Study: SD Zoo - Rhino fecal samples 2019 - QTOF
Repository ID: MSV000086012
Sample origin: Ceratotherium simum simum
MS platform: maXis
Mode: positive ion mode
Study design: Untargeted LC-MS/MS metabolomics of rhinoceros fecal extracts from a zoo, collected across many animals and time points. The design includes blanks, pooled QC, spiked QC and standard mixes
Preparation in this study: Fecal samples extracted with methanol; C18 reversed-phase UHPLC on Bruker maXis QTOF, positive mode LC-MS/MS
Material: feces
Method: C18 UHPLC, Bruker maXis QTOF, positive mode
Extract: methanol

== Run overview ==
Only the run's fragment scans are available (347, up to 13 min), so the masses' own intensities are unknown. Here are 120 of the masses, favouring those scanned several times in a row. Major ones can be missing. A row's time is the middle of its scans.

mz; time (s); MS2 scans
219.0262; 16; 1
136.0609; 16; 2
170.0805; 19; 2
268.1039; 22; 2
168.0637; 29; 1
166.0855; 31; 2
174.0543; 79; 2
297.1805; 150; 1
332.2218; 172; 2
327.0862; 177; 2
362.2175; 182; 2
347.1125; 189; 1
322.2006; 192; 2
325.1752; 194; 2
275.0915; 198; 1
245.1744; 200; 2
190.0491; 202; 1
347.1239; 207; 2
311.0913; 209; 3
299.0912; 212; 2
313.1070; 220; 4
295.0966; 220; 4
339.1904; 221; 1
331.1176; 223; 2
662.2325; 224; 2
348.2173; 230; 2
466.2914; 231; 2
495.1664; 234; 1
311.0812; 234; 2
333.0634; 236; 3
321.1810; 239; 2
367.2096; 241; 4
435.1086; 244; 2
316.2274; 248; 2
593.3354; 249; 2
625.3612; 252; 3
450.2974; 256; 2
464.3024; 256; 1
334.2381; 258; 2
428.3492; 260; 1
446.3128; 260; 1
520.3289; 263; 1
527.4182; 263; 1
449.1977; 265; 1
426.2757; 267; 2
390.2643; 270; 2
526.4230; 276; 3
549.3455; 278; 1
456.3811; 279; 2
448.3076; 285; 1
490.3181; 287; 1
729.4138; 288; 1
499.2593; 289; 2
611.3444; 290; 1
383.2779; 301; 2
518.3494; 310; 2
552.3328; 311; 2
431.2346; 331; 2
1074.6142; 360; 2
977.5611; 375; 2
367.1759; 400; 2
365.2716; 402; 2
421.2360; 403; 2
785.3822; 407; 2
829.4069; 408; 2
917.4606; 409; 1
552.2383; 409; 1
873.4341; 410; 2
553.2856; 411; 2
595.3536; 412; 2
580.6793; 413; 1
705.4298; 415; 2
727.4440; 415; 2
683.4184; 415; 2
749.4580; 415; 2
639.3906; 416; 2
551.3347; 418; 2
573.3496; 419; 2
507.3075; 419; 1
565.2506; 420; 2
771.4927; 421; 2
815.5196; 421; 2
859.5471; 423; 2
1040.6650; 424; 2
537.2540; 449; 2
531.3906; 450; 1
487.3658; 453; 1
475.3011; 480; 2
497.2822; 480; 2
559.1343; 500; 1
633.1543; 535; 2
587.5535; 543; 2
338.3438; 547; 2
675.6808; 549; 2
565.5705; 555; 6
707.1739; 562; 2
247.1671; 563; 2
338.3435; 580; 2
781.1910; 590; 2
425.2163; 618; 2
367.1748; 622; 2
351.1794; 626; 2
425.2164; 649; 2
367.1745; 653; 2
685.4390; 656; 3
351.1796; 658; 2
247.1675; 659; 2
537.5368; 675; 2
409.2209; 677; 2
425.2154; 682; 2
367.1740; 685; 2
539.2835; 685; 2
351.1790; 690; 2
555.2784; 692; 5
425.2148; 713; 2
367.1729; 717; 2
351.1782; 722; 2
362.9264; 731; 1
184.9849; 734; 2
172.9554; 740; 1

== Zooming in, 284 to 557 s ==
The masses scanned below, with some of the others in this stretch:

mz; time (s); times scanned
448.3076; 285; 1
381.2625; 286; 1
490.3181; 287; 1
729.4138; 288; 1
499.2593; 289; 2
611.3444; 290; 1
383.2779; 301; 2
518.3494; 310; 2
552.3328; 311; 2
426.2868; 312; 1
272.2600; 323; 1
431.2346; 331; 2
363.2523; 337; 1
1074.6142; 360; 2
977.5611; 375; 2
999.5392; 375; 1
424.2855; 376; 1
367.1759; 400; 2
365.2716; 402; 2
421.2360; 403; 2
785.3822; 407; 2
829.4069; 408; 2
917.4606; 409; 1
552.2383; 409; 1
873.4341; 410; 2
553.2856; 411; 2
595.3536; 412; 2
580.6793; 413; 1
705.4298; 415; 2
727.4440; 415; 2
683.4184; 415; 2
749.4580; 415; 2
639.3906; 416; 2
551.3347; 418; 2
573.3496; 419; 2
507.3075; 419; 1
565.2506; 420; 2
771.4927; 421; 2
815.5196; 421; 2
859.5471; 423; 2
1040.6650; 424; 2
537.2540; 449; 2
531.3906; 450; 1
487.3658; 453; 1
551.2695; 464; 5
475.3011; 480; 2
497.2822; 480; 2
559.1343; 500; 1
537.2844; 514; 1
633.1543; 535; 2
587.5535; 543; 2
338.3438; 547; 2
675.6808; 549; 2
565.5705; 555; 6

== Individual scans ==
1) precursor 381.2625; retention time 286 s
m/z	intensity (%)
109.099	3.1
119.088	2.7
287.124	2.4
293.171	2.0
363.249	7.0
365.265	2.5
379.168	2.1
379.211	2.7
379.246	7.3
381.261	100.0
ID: Tentative composition C20H38NaO5+. This scan alone may not settle the call.

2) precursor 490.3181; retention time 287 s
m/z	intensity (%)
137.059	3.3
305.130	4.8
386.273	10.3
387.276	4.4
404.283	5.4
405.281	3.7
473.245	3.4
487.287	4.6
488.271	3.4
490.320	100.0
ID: Tentative composition C28H44NO6+. This scan alone may not settle the call.

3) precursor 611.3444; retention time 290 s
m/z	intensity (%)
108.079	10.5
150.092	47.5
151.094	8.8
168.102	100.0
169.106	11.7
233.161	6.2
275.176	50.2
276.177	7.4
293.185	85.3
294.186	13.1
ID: Ion C33H47N4O7+, likely [M+H]+ of C33H46N4O7; structure open. Class: Tetrapyrroles and derivatives.
Assigned peaks: 293.185 C16H25N2O3+; 275.176 C16H23N2O2+; 233.161 C9H21N4O3+; 168.102 C9H14NO2+; 150.092 C9H12NO+

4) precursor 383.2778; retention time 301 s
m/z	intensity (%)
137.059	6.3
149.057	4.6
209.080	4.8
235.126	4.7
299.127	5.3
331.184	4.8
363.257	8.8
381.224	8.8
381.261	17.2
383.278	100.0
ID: Ion formula C22H39O5+; adduct and structure open. This scan alone may not settle the call.

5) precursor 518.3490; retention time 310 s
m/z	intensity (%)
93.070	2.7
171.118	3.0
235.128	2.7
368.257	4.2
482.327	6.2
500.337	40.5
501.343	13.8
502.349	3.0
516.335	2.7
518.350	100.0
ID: Tentative composition C30H48NO6+.
Assigned peaks: 518.350 precursor; 500.337 C30H46NO5+; 482.327 C30H44NO4+; 171.118 C13H15+; 93.070 C7H9+

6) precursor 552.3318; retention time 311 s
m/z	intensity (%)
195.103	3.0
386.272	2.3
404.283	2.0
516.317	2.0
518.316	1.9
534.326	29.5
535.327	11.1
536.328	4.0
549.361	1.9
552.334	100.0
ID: Tentative composition C33H46NO6+.
Assigned peaks: 552.334 precursor; 534.326 C33H44NO5+; 386.272 C24H36NO3+; 195.103 C11H15O3+

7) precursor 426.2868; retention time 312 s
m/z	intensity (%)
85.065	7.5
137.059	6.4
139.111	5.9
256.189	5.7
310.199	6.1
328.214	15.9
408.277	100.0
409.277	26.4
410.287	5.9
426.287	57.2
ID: Ion C23H40NO6+, likely [M+H]+ of C23H39NO6; structure open. This scan alone may not settle the call.
Possible structures for C23H39NO6 [M+H]+ (probability): Prostaglandin E2 serinol amide, CCCCCC(O)C=CC1C(O)CC(=O)C1CC=CCCCC(=O)NC(CO)CO (0.29); none of these (0.71)
Assigned peaks: 426.287 precursor; 408.277 C23H38NO5+; 328.214 C17H30NO5+; 310.199 C17H28NO4+; 256.189 C14H26NO3+; 139.111 C9H15O+; 137.059 C8H9O2+; 85.065 C5H9O+

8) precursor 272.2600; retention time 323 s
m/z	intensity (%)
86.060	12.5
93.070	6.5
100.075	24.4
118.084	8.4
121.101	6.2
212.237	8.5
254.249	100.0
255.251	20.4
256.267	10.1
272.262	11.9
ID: Ion C16H34NO2+, likely [M+H]+ of C16H33NO2; structure open.
Possible structures for C16H33NO2 [M+H]+ (probability): CCCCCCCCCCCCN1CCOC(O)C1 (in silico) (0.11); none of these (0.89)
Assigned peaks: 254.249 C16H32NO+; 212.237 C14H30N+; 121.101 C9H13+; 100.075 C5H10NO+; 93.070 C7H9+; 86.060 C4H8NO+

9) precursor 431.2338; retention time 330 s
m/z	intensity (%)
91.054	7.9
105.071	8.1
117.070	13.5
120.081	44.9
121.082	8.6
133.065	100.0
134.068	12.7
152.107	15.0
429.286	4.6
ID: Tentative composition C27H31N2O3+.
Possible structures for C27H30N2O3 [M+H]+ (probability): Cc1cc(C)cc(C(=O)NC(Cc2ccccc2)C(=O)NC(CO)Cc2ccccc2)c1 (in silico) (0.11); none of these (0.89)
Assigned peaks: 152.107 C9H14NO+; 133.065 C9H9O+; 120.081 C8H10N+; 117.070 C9H9+; 105.071 C8H9+; 91.054 C7H7+

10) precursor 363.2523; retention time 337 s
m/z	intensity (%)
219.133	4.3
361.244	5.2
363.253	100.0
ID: Tentative composition C20H36NaO4+. This scan alone may not settle the call.

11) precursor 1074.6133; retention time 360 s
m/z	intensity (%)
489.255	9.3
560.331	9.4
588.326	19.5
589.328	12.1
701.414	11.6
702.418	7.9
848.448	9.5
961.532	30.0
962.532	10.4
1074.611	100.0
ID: Ion C56H84N9O10S+, likely [M+H]+ of C56H83N9O10S; structure open. Class: Carboxylic acids and derivatives. This scan alone may not settle the call.
Possible structures for C56H83N9O10S [M+H]+ (probability): CCC(C)C1N=C(O)C(CC(C)C)N=C(O)C(CC[S+](C)[O-])N=C(O)C(C(C)CC)N=C(O)C(C(C)C)N=C(O)C(Cc2ccccc2)N=C(O)C(Cc2ccccc2)N=C(O)C2CCCN2C(=O)C2CCCN2C1=O (0.36); Cyclolinopeptide C, CCC(C)C1NC(=O)C(CC[S+](C)[O-])NC(=O)C(C(C)CC)NC(=O)C(C(C)C)NC(=O)C(Cc2ccccc2)NC(=O)C(Cc2ccccc2)NC(=O)C2CCCN2C(=O)C2CCCN2C(=O)C(C(C)CC)NC1=O (0.07); none of these (0.57)

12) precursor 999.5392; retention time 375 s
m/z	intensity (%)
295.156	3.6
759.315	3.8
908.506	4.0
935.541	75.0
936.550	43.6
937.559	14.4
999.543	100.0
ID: Tentative composition C51H76N8NaO9S+.

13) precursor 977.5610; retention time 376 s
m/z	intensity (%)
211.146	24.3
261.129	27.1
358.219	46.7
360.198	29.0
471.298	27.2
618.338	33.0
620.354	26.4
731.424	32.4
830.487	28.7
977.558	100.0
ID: [M+H]+ of C51H76N8O9S; a weak lead is Cyclolinopeptide E, CCC(C)C1NC(=O)C(Cc2ccccc2)NC(=O)C(C(C)CC)NC(=O)C2CCCN2C(=O)C(Cc2ccccc2)NC(=O)C(C(C)C)NC(=O)C(C(C)CC)NC(=O)C(CC[S+](C)[O-])NC1=O or something close to it. Class: Carboxylic acids and derivatives. This scan alone may not settle the call.

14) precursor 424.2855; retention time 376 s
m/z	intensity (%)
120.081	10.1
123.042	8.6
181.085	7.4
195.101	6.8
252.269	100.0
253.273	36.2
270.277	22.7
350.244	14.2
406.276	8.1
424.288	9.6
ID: Ion C20H43NO6P+, likely [M+H]+ of C20H42NO6P; structure open. Class: Glycerophospholipids.
Assigned peaks: 424.288 precursor; 350.244 C17H37NO4P+; 252.269 C17H34N+; 195.101 C11H15O3+; 181.085 C10H13O3+; 120.081 C8H10N+

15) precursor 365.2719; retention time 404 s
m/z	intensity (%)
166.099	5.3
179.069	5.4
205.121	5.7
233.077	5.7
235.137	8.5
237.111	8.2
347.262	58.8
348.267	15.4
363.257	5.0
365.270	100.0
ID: Tentative composition C22H37O4+. This scan alone may not settle the call.

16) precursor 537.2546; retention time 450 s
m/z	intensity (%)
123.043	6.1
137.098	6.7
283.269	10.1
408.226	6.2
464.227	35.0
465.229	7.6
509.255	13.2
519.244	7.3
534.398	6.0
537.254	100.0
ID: Tentative composition C32H33N4O4+. This scan alone may not settle the call.

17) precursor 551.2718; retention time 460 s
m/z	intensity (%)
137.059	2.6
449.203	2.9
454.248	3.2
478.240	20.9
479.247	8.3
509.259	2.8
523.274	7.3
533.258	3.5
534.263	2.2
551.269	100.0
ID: Losses from the precursor: CO to 523.274, C2H2O to 509.259. No confident formula. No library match.

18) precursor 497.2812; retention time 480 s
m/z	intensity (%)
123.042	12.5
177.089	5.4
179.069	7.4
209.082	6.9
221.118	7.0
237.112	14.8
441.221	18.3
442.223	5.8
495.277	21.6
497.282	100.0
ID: Tentative composition C24H41N4O5S+. This scan alone may not settle the call.
Assigned peaks: 237.112 C13H17O4+; 221.118 C13H17O3+

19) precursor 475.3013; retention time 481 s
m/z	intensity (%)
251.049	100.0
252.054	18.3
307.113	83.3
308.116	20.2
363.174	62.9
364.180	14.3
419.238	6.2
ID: Ion C28H44O4P+, likely [M+H]+ of C28H43O4P; structure open.

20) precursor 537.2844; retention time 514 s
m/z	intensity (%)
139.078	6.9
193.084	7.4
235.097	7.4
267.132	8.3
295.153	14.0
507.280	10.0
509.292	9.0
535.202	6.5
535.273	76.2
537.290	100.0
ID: Tentative composition C33H37N4O3+. This scan alone may not settle the call.

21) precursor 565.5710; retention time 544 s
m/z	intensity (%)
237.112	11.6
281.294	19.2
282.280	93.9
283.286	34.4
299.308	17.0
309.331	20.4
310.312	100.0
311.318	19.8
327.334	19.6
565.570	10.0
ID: Likely N-[2-(hexadecanoylamino)ethyl]octadecanamide, CCCCCCCCCCCCCCCCCC(=O)NCCNC(=O)CCCCCCCCCCCCCCC or a close isomer (C36H72N2O2, [M+H]+). Class: Fatty Acyls. This scan alone may not settle the call.
Assigned peaks: 565.570 precursor; 310.312 C20H40NO+; 282.280 C18H36NO+; 281.294 C18H37N2+

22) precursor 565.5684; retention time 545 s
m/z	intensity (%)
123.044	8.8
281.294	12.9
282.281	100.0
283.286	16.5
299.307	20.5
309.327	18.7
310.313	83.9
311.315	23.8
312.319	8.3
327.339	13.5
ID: Likely N-[2-(hexadecanoylamino)ethyl]octadecanamide, CCCCCCCCCCCCCCCCCC(=O)NCCNC(=O)CCCCCCCCCCCCCCC or a close isomer (C36H72N2O2, [M+H]+). Class: Fatty Acyls. This scan alone may not settle the call.
Assigned peaks: 327.339 C20H43N2O+; 309.327 C20H41N2+; 299.307 C18H39N2O+; 282.281 C18H36NO+; 281.294 C18H37N2+; 123.044 C7H7O2+

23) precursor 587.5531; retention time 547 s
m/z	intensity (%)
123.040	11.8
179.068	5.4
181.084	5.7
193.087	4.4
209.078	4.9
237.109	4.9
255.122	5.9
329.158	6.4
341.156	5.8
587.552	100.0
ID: Tentative composition C36H72N2NaO2+. This ion alone may not settle the call.

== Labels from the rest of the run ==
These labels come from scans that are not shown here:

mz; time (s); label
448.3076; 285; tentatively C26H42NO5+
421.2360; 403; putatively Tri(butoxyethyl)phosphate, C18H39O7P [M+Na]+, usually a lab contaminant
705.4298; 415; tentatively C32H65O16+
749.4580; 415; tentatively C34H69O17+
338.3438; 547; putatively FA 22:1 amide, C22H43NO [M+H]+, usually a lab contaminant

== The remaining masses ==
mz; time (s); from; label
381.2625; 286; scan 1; tentatively C20H38NaO5+
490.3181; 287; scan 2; tentatively C28H44NO6+
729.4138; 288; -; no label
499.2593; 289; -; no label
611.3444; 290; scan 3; probably C33H46N4O7 [M+H]+
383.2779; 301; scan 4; probably C22H39O5+
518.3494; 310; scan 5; tentatively C30H48NO6+
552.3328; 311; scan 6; tentatively C33H46NO6+
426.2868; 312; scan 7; probably C23H39NO6 [M+H]+
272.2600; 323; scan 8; probably C16H33NO2 [M+H]+
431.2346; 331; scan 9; tentatively C27H31N2O3+
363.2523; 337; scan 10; tentatively C20H36NaO4+
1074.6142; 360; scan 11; probably C56H83N9O10S [M+H]+
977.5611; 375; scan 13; tentatively Cyclolinopeptide E or an isomer, C51H76N8O9S [M+H]+
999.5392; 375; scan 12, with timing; probably [M+Na]+ of the molecule that gives 977.5611 (tentatively Cyclolinopeptide E or an isomer)
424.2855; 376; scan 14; probably C20H42NO6P [M+H]+
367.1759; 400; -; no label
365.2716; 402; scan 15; tentatively C22H37O4+
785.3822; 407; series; likely an ethoxylated polymer, one of a series 44.026 Da apart in neutral mass
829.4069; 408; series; likely an ethoxylated polymer, one of a series 44.026 Da apart in neutral mass
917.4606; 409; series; likely an ethoxylated polymer, one of a series 44.026 Da apart in neutral mass
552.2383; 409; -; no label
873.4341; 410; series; likely an ethoxylated polymer, one of a series 44.026 Da apart in neutral mass
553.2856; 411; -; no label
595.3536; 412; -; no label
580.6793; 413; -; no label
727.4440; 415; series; likely an ethoxylated polymer, one of a series 44.026 Da apart in neutral mass
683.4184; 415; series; likely an ethoxylated polymer, one of a series 44.026 Da apart in neutral mass
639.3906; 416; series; likely an ethoxylated polymer, one of a series 44.026 Da apart in neutral mass
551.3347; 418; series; likely an ethoxylated polymer, one of a series 44.026 Da apart in neutral mass
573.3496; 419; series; likely an ethoxylated polymer, one of a series 44.026 Da apart in neutral mass
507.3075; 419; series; likely an ethoxylated polymer, one of a series 44.026 Da apart in neutral mass
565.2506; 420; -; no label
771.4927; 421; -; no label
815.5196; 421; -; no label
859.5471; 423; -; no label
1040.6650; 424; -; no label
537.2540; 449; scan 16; tentatively C32H33N4O4+
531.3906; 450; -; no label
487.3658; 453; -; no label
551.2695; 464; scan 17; no label
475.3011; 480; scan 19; probably C28H43O4P [M+H]+
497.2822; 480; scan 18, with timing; tentatively C24H41N4O5S+, though it may just be [M+Na]+ of the molecule that gives 475.3011 (C28H43O4P)
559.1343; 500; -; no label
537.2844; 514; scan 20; tentatively C33H37N4O3+
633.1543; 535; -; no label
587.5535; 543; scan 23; tentatively C36H72N2NaO2+
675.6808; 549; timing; probably [2M+H]+ of the molecule that gives 338.3438 (putatively FA 22:1 amide), usually a lab contaminant
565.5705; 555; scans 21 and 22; likely N-[2-(hexadecanoylamino)ethyl]octadecanamide or an isomer, C36H72N2O2 [M+H]+, usually a lab contaminant

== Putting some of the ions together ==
- At 375 s, 2 masses probably come from one molecule, tentatively Cyclolinopeptide E or an isomer (C51H76N8O9S): 977.5611 [M+H]+ and 999.5392 [M+Na]+.
- At 547 s, 2 masses probably come from one molecule, putatively FA 22:1 amide (C22H43NO), usually a lab contaminant: 338.3438 [M+H]+ and 675.6808 [2M+H]+.